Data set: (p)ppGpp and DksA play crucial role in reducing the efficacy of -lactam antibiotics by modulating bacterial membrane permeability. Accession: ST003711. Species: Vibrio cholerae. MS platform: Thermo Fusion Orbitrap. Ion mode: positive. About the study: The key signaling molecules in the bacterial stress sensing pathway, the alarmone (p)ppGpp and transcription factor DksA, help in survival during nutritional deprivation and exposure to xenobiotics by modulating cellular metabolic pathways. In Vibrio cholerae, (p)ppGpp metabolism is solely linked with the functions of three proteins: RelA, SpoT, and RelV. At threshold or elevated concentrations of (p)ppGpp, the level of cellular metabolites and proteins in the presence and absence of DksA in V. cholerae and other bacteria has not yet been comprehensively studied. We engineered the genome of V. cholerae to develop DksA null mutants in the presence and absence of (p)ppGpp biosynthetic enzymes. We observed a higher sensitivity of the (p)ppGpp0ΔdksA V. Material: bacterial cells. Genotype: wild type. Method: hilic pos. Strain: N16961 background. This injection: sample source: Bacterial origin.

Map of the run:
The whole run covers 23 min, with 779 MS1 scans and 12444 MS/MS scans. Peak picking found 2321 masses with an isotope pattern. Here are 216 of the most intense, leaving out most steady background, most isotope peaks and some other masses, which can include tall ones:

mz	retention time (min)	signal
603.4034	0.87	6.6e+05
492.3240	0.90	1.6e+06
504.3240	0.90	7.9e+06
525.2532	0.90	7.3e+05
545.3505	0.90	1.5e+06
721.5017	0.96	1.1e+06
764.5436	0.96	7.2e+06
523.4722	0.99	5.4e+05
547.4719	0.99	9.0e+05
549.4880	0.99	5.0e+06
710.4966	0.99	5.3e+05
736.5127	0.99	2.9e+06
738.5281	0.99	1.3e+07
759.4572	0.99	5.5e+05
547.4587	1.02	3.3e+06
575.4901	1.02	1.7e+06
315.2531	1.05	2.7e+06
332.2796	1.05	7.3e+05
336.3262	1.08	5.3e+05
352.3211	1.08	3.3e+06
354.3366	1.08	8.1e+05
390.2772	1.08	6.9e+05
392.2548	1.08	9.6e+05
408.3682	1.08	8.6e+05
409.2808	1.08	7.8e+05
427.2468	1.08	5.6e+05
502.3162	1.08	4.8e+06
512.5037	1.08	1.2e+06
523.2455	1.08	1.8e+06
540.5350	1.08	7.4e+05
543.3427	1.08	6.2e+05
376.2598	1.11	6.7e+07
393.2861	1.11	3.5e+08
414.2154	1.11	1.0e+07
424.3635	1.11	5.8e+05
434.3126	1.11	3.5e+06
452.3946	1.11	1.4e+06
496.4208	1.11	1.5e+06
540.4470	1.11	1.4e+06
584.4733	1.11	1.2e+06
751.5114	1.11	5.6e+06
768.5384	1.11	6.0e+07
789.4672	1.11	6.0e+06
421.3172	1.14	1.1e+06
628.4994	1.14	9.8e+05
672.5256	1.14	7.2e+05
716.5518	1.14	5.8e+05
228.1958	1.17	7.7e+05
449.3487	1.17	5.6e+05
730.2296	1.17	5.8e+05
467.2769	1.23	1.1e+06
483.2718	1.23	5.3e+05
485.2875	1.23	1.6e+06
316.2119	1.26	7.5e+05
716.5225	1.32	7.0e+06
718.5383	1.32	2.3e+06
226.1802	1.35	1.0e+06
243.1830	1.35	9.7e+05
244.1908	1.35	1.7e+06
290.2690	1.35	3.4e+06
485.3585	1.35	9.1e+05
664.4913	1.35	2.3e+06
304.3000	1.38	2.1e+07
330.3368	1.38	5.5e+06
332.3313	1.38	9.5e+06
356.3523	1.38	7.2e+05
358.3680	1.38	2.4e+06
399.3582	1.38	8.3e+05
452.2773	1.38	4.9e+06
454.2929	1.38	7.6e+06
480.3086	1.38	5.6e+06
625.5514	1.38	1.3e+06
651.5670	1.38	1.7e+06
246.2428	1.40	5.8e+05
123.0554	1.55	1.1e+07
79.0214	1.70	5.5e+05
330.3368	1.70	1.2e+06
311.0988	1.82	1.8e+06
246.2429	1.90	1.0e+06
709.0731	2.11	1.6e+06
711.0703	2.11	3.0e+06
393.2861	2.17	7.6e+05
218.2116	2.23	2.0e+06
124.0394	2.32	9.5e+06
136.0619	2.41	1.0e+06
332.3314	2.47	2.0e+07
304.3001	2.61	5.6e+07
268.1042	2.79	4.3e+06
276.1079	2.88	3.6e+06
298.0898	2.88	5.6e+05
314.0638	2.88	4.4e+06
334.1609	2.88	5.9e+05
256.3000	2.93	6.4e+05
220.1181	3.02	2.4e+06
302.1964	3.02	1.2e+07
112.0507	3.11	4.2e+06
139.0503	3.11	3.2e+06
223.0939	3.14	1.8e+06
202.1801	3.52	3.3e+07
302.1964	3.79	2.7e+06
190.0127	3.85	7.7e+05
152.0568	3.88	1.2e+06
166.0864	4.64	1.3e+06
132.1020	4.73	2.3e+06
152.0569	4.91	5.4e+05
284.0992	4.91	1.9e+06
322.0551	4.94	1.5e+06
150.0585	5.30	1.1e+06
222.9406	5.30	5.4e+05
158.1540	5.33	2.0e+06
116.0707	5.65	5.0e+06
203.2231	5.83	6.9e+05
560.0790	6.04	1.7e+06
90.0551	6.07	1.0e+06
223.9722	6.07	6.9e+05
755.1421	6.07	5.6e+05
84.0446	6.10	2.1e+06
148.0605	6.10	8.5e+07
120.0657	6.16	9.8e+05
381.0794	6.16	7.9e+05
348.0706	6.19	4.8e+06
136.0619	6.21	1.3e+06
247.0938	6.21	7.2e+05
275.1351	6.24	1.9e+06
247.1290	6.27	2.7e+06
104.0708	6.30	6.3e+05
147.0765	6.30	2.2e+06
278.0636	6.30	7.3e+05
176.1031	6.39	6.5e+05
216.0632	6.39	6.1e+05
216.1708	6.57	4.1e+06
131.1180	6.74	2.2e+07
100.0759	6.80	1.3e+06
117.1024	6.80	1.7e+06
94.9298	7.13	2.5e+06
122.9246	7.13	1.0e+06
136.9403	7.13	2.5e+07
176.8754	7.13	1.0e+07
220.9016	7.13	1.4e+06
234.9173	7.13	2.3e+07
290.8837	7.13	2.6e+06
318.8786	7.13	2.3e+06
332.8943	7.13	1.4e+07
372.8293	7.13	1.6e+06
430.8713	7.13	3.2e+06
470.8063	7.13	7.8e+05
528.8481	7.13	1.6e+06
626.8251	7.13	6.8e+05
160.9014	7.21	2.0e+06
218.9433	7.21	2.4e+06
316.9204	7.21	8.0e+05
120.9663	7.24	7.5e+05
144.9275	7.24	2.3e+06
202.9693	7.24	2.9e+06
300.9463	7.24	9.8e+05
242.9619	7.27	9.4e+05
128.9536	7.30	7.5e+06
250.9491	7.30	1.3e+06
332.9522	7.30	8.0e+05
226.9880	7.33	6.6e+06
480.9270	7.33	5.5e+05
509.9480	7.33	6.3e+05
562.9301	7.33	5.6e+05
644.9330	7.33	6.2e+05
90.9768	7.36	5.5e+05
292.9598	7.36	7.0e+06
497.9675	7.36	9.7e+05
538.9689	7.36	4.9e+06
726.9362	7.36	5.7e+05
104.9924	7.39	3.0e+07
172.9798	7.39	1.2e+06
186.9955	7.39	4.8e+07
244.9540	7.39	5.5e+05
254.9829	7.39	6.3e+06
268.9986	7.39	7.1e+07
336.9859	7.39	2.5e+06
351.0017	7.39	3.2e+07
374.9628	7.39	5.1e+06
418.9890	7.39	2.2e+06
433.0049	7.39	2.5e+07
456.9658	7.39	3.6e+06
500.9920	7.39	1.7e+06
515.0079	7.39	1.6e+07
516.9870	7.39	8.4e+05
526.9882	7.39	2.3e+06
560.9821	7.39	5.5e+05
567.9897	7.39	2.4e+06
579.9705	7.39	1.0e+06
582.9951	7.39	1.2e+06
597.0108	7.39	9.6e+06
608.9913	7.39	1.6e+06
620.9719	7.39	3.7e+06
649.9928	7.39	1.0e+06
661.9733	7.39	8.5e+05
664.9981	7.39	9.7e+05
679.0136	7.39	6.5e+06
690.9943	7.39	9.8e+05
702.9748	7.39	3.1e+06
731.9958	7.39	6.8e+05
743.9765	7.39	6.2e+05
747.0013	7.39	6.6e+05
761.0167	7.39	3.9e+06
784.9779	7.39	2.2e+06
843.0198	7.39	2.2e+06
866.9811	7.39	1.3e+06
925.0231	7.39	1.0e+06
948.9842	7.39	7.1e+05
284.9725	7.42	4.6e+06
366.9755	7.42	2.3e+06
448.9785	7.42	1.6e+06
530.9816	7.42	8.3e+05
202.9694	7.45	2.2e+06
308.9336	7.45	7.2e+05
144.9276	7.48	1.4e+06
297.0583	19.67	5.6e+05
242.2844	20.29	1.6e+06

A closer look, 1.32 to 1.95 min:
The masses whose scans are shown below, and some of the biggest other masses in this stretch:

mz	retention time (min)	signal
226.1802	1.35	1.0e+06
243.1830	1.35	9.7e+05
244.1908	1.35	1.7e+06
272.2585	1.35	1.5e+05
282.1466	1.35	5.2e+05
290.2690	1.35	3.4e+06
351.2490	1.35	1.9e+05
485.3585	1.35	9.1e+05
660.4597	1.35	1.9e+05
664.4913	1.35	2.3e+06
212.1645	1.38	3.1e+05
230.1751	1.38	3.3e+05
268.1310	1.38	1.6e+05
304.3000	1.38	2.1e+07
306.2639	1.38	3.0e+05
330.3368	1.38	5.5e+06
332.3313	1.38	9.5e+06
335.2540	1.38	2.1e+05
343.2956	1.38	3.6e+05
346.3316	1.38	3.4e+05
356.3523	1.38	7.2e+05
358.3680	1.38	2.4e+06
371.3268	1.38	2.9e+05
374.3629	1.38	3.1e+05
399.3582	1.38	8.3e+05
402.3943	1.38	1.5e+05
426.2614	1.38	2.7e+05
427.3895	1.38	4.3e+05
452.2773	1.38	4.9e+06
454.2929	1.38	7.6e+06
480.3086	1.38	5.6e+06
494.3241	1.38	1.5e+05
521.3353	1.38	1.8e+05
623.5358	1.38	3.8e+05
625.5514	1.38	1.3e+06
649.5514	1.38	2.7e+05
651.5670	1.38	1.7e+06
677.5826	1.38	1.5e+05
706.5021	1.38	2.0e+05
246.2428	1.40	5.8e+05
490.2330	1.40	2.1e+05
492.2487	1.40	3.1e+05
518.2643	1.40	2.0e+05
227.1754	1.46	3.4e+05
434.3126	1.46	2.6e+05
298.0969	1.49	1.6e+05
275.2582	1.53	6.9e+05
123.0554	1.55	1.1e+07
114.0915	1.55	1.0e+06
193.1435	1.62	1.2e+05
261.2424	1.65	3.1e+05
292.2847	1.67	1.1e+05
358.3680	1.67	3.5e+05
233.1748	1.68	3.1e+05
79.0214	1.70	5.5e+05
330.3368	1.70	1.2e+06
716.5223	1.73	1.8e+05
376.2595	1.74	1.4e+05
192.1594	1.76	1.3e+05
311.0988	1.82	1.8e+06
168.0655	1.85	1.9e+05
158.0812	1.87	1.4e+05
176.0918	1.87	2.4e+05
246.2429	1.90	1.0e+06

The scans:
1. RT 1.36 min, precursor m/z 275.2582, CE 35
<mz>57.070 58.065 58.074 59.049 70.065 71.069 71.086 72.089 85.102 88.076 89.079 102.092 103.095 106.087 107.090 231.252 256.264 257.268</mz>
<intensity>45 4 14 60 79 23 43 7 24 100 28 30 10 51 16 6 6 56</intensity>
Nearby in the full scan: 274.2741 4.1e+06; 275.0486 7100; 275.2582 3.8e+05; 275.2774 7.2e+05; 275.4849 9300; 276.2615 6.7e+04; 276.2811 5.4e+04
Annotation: Fragments with one fitting formula: 85.102 C6H13+, 71.086 C5H11+, 70.065 C4H8N+, 59.049 C3H7O+, 57.070 C4H9+. Possible markers: 70.065 (proline immonium). No confident formula. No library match. The spectrum may be mixed.

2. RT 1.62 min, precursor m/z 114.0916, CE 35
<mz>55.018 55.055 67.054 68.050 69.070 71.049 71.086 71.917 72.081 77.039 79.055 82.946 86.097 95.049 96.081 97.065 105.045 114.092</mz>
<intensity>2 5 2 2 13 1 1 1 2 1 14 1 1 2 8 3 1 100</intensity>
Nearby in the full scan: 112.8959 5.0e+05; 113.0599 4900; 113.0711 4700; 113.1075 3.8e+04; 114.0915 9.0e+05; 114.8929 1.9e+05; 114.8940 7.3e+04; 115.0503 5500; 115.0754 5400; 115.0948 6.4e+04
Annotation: The ion is C6H12NO+.
Peak formulas, by exact mass: 114.092 = C6H12NO+ (precursor); 97.065 = C6H9O+; 96.081 = C6H10N+; 86.097 = C5H12N+; 79.055 = C6H7+; 72.081 = C4H10N+; 71.086 = C5H11+; 71.049 = C4H7O+; 69.070 = C5H9+; 68.050 = C4H6N+; 67.054 = C5H7+; 55.055 = C4H7+; 55.018 = C3H3O+

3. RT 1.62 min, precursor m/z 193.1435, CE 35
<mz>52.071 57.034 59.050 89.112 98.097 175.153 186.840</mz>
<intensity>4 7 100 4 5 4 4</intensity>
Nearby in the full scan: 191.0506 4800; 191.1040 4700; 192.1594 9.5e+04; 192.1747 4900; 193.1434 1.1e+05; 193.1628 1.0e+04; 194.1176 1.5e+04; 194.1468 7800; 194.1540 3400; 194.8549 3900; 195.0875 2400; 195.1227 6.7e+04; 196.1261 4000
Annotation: Ion C9H21O4+, likely [M+H]+ of C9H20O4; structure open.
Peak formulas, by exact mass: 59.050 = C3H7O+; 57.034 = C3H5O+
Possible structures for C9H20O4 [M+H]+ (probability): 2-[2-(2-hydroxypropoxy)propoxy]propan-1-ol, CC(O)COC(C)COC(C)CO: 0.10; 3-[3-(3-hydroxypropoxy)propoxy]propan-1-ol, OCCCOCCCOCCCO: 0.10; 1-[2-(2-hydroxypropoxy)propoxy]propan-2-ol, CC(O)COCC(C)OCC(C)O: 0.05; other: 0.75

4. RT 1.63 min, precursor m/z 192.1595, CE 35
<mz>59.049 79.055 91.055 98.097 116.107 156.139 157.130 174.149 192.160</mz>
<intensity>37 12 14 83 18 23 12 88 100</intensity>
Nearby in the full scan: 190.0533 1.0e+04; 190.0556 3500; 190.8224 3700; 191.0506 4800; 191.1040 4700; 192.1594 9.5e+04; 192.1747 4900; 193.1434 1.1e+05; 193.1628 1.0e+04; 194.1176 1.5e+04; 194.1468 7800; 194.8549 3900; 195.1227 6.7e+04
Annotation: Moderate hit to Triisopropanolamine, CC(O)CN(CC(C)O)CC(C)O; C9H21NO3 as [M+H]+. The formula is firmer than the structure.
Peak formulas, by exact mass: 192.160 = C9H22NO3+ (precursor); 174.149 = C9H20NO2+; 156.139 = C9H18NO+; 116.107 = C6H14NO+; 98.097 = C6H12N+; 59.049 = C3H7O+

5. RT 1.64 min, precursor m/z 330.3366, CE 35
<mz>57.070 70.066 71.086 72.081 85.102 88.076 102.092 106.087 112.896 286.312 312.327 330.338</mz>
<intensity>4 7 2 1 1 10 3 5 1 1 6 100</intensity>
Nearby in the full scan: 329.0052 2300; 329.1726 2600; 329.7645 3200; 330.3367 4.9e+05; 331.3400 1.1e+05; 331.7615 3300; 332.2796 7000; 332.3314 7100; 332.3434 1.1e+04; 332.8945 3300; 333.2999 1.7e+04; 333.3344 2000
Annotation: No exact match. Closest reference: Lauryldiethanolamine, CCCCCCCCCCCCN(CCO)CCO ([M+H]+ 274.2741), shifted by +56.0626 (+C4H8). So [M+H]+ of C20H43NO2. Reads as C4H8 more (longer chain).
Peak formulas, by exact mass: 330.338 = C20H44NO2+ (precursor); 312.327 = C20H42NO+; 286.312 = C18H40NO+; 106.087 = C4H12NO2+; 102.092 = C5H12NO+; 88.076 = C4H10NO+; 85.102 = C6H13+; 72.081 = C4H10N+; 71.086 = C5H11+; 70.066 = C4H8N+; 57.070 = C4H9+

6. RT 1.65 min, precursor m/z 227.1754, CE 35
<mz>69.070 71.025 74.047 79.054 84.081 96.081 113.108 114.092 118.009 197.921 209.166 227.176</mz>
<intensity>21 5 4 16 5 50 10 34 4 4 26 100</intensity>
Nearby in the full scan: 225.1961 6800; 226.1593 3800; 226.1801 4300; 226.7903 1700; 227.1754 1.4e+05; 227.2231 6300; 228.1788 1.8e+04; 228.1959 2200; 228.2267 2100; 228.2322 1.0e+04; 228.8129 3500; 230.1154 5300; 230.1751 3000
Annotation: The ion is C12H23N2O2+.
Peak formulas, by exact mass: 227.176 = C12H23N2O2+ (precursor); 209.166 = C12H21N2O+; 114.092 = C6H12NO+; 113.108 = C6H13N2+; 96.081 = C6H10N+; 84.081 = C5H10N+; 79.054 = C6H7+; 71.025 = C2H3N2O+; 69.070 = C5H9+

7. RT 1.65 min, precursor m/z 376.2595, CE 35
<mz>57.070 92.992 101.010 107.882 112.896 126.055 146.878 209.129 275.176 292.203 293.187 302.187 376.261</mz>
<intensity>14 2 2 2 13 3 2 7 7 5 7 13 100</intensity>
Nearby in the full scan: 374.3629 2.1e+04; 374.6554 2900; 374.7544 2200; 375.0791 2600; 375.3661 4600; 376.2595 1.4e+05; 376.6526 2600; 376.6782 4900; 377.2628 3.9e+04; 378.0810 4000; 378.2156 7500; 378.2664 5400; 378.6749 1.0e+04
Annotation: Ion C21H34N3O3+, likely [M+H]+ of C21H33N3O3; structure open.
Peak formulas, by exact mass: 376.261 = C21H34N3O3+ (precursor); 302.187 = C17H24N3O2+; 293.187 = C16H25N2O3+; 292.203 = C16H26N3O2+; 275.176 = C16H23N2O2+; 209.129 = C11H17N2O2+; 126.055 = C6H8NO2+; 57.070 = C4H9+
Possible structures for C21H33N3O3 [M+H]+ (probability): CC(C)(C)C(=O)Nc1cc(NC(=O)C(C)(C)C)cc(NC(=O)C(C)(C)C)c1: 0.57; CC(C)CC(=O)Nc1cc(NC(=O)C(C)(C)C)cc(NC(=O)C(C)(C)C)c1: 0.03; CC(C)(C)C(=O)Nc1ccc(NC(=O)C(C)(C)C)c(NC(=O)C(C)(C)C)c1: 0.03; other: 0.37

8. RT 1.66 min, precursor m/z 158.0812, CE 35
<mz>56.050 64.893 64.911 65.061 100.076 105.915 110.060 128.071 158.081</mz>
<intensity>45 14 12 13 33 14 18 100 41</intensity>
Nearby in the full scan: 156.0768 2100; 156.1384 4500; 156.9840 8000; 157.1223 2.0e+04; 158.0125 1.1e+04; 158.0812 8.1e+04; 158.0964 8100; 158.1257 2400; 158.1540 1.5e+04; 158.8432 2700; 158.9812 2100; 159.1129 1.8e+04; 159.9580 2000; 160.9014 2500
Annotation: The ion is C7H12NO3+.
Peak formulas, by exact mass: 158.081 = C7H12NO3+ (precursor); 128.071 = C6H10NO2+; 110.060 = C6H8NO+; 100.076 = C5H10NO+; 56.050 = C3H6N+

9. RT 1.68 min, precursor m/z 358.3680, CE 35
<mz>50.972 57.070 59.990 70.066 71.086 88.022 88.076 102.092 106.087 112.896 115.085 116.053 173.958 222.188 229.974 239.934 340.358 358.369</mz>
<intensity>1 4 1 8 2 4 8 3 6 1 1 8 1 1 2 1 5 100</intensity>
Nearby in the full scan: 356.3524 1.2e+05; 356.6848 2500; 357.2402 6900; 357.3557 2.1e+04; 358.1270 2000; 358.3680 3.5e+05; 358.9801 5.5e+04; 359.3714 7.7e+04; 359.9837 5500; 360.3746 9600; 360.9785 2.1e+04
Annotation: The ion is C22H48NO2+.
Peak formulas, by exact mass: 358.369 = C22H48NO2+ (precursor); 340.358 = C22H46NO+; 71.086 = C5H11+; 57.070 = C4H9+

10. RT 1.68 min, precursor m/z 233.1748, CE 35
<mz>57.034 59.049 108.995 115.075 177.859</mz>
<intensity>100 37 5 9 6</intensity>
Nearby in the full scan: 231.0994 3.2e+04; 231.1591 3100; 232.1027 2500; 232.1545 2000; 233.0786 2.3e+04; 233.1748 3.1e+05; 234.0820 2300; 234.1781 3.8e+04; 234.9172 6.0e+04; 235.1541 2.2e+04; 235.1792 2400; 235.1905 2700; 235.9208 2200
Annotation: Ion C12H25O4+, likely [M+H]+ of C12H24O4; structure open.
Peak formulas, by exact mass: 115.075 = C6H11O2+; 59.049 = C3H7O+; 57.034 = C3H5O+

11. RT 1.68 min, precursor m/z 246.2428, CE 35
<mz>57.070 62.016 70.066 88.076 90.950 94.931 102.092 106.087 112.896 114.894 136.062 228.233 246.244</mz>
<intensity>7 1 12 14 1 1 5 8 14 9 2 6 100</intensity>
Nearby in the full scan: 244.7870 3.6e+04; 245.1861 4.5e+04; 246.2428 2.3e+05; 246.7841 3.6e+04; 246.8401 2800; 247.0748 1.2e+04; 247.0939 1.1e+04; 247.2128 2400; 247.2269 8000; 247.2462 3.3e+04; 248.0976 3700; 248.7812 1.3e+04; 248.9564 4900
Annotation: The ion is C14H32NO2+.
Peak formulas, by exact mass: 246.244 = C14H32NO2+ (precursor); 228.233 = C14H30NO+; 57.070 = C4H9+

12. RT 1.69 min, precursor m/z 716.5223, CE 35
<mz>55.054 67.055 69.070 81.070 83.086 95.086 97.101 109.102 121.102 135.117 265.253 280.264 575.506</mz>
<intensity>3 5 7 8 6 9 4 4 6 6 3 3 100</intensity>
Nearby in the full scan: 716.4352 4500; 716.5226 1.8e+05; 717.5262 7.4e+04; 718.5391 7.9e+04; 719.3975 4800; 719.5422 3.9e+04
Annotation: Lipid: PE 34:2 (C39H74NO8P, [M+H]+).
Peak formulas, by exact mass: 575.506 = C37H67O4+; 135.117 = C10H15+; 121.102 = C9H13+; 97.101 = C7H13+; 95.086 = C7H11+; 83.086 = C6H11+; 81.070 = C6H9+; 69.070 = C5H9+; 67.055 = C5H7+

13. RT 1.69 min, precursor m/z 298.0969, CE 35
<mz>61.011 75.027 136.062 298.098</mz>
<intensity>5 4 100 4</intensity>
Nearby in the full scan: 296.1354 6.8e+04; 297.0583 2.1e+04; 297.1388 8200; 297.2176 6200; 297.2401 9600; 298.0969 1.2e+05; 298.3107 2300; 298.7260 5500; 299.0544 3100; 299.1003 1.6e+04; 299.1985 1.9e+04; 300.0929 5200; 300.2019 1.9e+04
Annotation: 5'-methylthioadenosine, CSCC1OC(n2cnc3c(N)ncnc32)C(O)C1O; C11H15N5O3S, [M+H]+. No standard was run.
Peak formulas, by exact mass: 298.098 = C11H16N5O3S+ (precursor); 136.062 = C5H6N5+ protonated adenine; 61.011 = C2H5S+
Possible structures for C11H15N5O3S [M+H]+ (probability): 5'-methylthioadenosine, CSCC1OC(n2cnc3c(N)ncnc32)C(O)C1O: 0.95; other: 0.05

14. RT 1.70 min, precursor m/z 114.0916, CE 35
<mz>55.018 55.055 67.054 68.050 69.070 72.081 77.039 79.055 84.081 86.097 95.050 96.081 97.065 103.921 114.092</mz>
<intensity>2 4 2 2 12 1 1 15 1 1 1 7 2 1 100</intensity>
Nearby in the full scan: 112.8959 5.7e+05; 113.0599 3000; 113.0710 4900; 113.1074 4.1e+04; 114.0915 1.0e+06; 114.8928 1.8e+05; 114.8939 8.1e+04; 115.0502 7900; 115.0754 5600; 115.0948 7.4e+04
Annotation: The ion is C6H12NO+.
Peak formulas, by exact mass: 114.092 = C6H12NO+ (precursor); 97.065 = C6H9O+; 96.081 = C6H10N+; 86.097 = C5H12N+; 79.055 = C6H7+; 72.081 = C4H10N+; 69.070 = C5H9+; 68.050 = C4H6N+; 67.054 = C5H7+; 55.055 = C4H7+; 55.018 = C3H3O+

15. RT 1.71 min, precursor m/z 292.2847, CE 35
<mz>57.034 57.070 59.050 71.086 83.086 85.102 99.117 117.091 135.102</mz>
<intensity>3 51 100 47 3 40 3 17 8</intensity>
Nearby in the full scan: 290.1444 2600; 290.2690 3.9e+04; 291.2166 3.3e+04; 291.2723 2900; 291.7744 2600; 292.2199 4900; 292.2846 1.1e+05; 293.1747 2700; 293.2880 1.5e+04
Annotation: Ion C16H38NO3+, likely [M+NH4]+ of C16H34O3; structure open.
Peak formulas, by exact mass: 135.102 = C6H15O3+; 117.091 = C6H13O2+; 85.102 = C6H13+; 71.086 = C5H11+; 59.050 = C3H7O+; 57.070 = C4H9+

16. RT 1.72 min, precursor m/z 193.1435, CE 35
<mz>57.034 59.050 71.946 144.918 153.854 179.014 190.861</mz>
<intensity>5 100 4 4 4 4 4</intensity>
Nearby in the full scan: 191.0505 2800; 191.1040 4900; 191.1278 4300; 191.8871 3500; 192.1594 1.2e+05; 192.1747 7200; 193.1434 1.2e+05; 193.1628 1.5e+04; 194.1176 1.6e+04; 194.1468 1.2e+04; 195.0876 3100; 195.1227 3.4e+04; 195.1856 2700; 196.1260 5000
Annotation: The ion is C9H21O4+.
Peak formulas, by exact mass: 59.050 = C3H7O+; 57.034 = C3H5O+
Possible structures for C9H20O4 [M+H]+ (probability): 2-[2-(2-hydroxypropoxy)propoxy]propan-1-ol, CC(O)COC(C)COC(C)CO: 0.27; 3-[3-(3-hydroxypropoxy)propoxy]propan-1-ol, OCCCOCCCOCCCO: 0.10; CC(CO)OCCCOCCCO (in silico): 0.03; other: 0.60

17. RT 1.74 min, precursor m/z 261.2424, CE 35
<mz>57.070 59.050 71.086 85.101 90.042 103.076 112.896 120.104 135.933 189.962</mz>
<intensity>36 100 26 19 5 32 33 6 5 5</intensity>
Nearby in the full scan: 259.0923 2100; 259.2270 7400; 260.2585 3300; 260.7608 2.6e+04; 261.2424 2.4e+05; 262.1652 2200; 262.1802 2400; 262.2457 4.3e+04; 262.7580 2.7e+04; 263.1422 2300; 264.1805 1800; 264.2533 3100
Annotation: Ion C15H33O3+, likely [M+H]+ of C15H32O3; structure open.
Peak formulas, by exact mass: 103.076 = C5H11O2+; 85.101 = C6H13+; 71.086 = C5H11+; 59.050 = C3H7O+; 57.070 = C4H9+
Possible structures for C15H32O3 [M+H]+ (probability): 1-[2-(2-methoxyethoxy)ethoxy]decane, CCCCCCCCCCOCCOCCOC: 0.45; other: 0.55

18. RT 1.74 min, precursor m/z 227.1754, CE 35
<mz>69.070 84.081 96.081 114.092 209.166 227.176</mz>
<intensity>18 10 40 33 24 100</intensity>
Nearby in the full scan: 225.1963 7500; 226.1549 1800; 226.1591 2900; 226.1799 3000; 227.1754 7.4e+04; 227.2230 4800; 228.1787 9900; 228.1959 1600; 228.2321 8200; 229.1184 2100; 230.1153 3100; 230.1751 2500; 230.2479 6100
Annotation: The ion is C12H23N2O2+.
Peak formulas, by exact mass: 227.176 = C12H23N2O2+ (precursor); 209.166 = C12H21N2O+; 114.092 = C6H12NO+; 96.081 = C6H10N+; 84.081 = C5H10N+; 69.070 = C5H9+

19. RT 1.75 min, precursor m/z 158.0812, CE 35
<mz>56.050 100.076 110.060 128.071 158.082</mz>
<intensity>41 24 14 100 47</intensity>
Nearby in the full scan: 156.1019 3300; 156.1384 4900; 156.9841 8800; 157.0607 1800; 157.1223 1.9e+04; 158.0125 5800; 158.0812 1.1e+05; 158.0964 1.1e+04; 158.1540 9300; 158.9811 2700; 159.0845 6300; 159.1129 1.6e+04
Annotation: The ion is C7H12NO3+.
Peak formulas, by exact mass: 158.082 = C7H12NO3+ (precursor); 128.071 = C6H10NO2+; 110.060 = C6H8NO+; 100.076 = C5H10NO+; 56.050 = C3H6N+

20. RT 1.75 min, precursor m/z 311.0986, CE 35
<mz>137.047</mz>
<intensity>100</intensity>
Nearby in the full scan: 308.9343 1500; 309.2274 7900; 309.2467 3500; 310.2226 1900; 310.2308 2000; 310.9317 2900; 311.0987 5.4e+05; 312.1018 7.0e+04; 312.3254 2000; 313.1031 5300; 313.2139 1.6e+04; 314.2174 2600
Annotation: Ion C12H15N4O6+, likely [M+H]+ of C12H14N4O6; structure open.
Peak formulas, by exact mass: 137.047 = C5H5N4O+
Possible structures for C12H14N4O6 [M+H]+ (probability): CC(=O)OCC1OC(n2cnc3c(=O)[nH]cnc32)C(O)C1O: 0.28; other: 0.72

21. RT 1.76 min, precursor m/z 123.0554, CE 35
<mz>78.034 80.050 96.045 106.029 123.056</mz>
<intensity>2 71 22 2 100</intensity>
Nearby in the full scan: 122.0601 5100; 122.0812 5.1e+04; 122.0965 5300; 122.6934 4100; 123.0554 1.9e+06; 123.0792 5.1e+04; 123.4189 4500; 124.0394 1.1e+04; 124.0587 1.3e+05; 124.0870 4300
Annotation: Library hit: Nicotinamide; C6H6N2O; [M+H]+; NC(=O)c1cccnc1. The isomer Isonicotinamide (NC(=O)c1ccncc1) fits about as well.
Peak formulas, by exact mass: 123.056 = C6H7N2O+ (precursor); 106.029 = C6H4NO+; 96.045 = C5H6NO+; 80.050 = C5H6N+; 78.034 = C5H4N+

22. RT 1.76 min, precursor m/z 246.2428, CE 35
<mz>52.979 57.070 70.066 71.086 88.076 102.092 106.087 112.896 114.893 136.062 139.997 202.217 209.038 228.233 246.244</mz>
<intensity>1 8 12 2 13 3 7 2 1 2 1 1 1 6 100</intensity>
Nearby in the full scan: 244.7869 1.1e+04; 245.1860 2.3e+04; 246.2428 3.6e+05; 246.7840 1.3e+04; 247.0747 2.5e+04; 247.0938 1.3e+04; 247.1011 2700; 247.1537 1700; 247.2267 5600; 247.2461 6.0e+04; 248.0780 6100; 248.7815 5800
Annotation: The ion is C14H32NO2+.
Peak formulas, by exact mass: 246.244 = C14H32NO2+ (precursor); 228.233 = C14H30NO+; 202.217 = C12H28NO+; 71.086 = C5H11+; 57.070 = C4H9+

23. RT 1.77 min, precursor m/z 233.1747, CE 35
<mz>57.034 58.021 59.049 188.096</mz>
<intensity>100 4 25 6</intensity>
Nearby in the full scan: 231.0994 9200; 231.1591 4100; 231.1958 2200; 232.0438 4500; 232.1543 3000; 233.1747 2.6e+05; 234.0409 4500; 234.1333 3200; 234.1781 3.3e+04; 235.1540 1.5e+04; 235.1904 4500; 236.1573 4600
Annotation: The ion is C12H25O4+.
Peak formulas, by exact mass: 59.049 = C3H7O+; 57.034 = C3H5O+
Possible structures (probability): Tetrapropylene glycol, CC(O)COC(C)COC(C)COC(C)CO as [M+H-H2O]+: 0.07; CC=COC(C)COCC(C)OCC(C)O as [M+H]+ (in silico): 0.03; other: 0.90

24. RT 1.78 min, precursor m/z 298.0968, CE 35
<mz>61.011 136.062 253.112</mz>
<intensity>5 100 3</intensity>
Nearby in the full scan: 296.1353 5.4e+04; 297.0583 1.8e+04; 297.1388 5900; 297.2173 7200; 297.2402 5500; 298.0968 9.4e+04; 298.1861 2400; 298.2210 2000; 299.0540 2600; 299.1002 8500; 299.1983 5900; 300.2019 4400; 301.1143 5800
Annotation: 5'-methylthioadenosine, CSCC1OC(n2cnc3c(N)ncnc32)C(O)C1O; C11H15N5O3S, [M+H]+. No standard was run.
Peak formulas, by exact mass: 136.062 = C5H6N5+ protonated adenine; 61.011 = C2H5S+
Possible structures for C11H15N5O3S [M+H]+ (probability): 5'-methylthioadenosine, CSCC1OC(n2cnc3c(N)ncnc32)C(O)C1O: 0.94; other: 0.06

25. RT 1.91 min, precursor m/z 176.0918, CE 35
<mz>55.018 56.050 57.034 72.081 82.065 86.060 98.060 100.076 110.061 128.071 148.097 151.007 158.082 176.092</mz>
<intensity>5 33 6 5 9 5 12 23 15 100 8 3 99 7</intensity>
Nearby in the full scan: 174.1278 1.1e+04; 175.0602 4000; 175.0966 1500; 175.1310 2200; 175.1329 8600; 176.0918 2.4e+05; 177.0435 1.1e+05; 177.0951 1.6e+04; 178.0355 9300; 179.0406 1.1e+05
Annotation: Ion C7H14NO4+, likely [M+H]+ of C7H13NO4; structure open.
Peak formulas, by exact mass: 176.092 = C7H14NO4+ (precursor); 158.082 = C7H12NO3+; 148.097 = C6H14NO3+; 128.071 = C6H10NO2+; 110.061 = C6H8NO+; 100.076 = C5H10NO+; 98.060 = C5H8NO+; 86.060 = C4H8NO+; 82.065 = C5H8N+; 72.081 = C4H10N+; 57.034 = C3H5O+; 56.050 = C3H6N+; 55.018 = C3H3O+

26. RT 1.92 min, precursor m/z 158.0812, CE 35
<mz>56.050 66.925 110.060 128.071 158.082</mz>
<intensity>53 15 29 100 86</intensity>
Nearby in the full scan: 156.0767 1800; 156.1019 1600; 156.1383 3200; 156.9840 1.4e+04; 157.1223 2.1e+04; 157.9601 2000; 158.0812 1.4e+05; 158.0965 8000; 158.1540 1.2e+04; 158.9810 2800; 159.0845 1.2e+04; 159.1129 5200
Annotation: Comes out with scan 25, and the two masses fit one molecule, C7H13NO4, as [M+H]+ there and [M+H-H2O]+ here. That would make the ion C7H12NO3+.
Peak formulas, by exact mass: 158.082 = C7H12NO3+ (precursor); 128.071 = C6H10NO2+; 110.060 = C6H8NO+; 56.050 = C3H6N+
Possible structures for C7H11NO3 [M+H]+ (probability): 5-hydroxy-3,3a,5,6,7,7a-hexahydro-2H-1,3-benzoxazol-4-one, O=C1C(O)CCC2OCNC12: 0.08; 3a,6a-dimethyl-5,6-dihydro-[1,3]dioxolo[4,5-c]pyrrol-4-one, CC12CNC(=O)C1(C)OCO2: 0.03; other: 0.89

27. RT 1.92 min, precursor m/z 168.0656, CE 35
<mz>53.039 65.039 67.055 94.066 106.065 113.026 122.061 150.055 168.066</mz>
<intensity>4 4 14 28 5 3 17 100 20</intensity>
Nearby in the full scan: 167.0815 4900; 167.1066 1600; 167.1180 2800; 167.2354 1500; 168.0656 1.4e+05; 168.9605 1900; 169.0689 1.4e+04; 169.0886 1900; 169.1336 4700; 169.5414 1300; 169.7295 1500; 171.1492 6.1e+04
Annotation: Ion C8H10NO3+, likely [M+H]+ of C8H9NO3; structure open.
Peak formulas, by exact mass: 168.066 = C8H10NO3+ (precursor); 150.055 = C8H8NO2+; 122.061 = C7H8NO+; 106.065 = C7H8N+; 94.066 = C6H8N+; 67.055 = C5H7+
Possible structures for C8H9NO3 [M+H]+ (probability): Pyridoxal, Cc1ncc(CO)c(C=O)c1O: 0.15; other: 0.85

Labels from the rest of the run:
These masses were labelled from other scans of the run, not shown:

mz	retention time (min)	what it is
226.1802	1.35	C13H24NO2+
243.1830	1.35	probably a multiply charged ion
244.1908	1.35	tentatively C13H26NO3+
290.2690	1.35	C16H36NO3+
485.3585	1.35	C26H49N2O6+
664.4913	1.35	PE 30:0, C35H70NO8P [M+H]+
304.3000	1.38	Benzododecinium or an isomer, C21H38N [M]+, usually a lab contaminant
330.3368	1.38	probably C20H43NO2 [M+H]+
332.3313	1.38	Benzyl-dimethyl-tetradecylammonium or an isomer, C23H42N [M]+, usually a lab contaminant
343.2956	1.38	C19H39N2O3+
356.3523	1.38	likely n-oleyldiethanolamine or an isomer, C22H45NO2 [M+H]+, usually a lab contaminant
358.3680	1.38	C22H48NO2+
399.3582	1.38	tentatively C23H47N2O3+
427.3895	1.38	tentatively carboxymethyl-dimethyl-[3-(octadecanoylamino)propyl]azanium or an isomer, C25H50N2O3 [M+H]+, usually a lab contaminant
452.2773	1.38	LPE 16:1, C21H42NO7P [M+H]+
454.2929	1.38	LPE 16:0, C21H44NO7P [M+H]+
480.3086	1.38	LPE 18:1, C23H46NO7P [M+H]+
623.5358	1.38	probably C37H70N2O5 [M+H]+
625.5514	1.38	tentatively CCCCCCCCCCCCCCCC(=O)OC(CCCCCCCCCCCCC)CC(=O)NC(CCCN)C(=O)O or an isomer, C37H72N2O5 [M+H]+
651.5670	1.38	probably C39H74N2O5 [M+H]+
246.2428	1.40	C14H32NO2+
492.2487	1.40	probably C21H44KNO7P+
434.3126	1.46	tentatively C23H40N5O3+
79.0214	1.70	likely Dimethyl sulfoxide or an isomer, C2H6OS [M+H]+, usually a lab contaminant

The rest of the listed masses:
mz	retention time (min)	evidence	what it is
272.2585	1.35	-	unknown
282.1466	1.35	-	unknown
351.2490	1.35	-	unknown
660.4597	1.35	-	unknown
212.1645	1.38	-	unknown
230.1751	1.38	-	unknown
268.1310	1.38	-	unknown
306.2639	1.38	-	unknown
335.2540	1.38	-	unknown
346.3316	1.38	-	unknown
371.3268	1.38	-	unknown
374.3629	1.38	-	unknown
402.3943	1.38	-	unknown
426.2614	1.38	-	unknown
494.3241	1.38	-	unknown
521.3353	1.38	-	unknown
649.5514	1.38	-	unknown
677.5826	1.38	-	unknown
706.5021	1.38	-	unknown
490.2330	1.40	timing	probably [M+K]+ of the molecule that gives 452.2773 (LPE 16:1)
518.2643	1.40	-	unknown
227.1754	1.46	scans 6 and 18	C12H23N2O2+
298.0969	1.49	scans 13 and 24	5'-methylthioadenosine, C11H15N5O3S [M+H]+
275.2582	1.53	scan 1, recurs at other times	unknown (perhaps background, or a peak's tail)
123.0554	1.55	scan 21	putatively Nicotinamide or an isomer, C6H6N2O [M+H]+
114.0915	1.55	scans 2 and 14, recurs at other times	C6H12NO+ (perhaps background, or a peak's tail)
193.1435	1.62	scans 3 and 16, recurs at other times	probably C9H20O4 [M+H]+ (perhaps background, or a peak's tail)
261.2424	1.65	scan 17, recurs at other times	probably C15H32O3 [M+H]+ (perhaps background, or a peak's tail)
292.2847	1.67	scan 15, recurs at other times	probably C16H34O3 [M+NH4]+ (perhaps background, or a peak's tail)
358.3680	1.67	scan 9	C22H48NO2+
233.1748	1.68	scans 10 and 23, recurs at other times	probably C12H24O4 [M+H]+ (perhaps background, or a peak's tail)
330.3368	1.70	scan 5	probably C20H43NO2 [M+H]+
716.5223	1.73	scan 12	PE 34:2, C39H74NO8P [M+H]+
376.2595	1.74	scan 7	probably C21H33N3O3 [M+H]+
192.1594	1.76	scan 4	tentatively Triisopropanolamine or an isomer, C9H21NO3 [M+H]+, usually a lab contaminant
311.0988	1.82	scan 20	probably C12H14N4O6 [M+H]+
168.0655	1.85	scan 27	probably C8H9NO3 [M+H]+
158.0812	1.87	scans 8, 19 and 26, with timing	probably [M+H-H2O]+ of the molecule that gives 176.0918 (C7H13NO4)
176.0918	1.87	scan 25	probably C7H13NO4 [M+H]+
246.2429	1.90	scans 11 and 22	C14H32NO2+

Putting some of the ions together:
- At 1.38 min, 2 masses probably come from one molecule, LPE 16:1 (C21H42NO7P): 452.2773 [M+H]+ and 490.2330 [M+K]+.
- At 1.87 min, 2 masses probably come from one molecule, C7H13NO4: 176.0918 [M+H]+ and 158.0812 [M+H-H2O]+.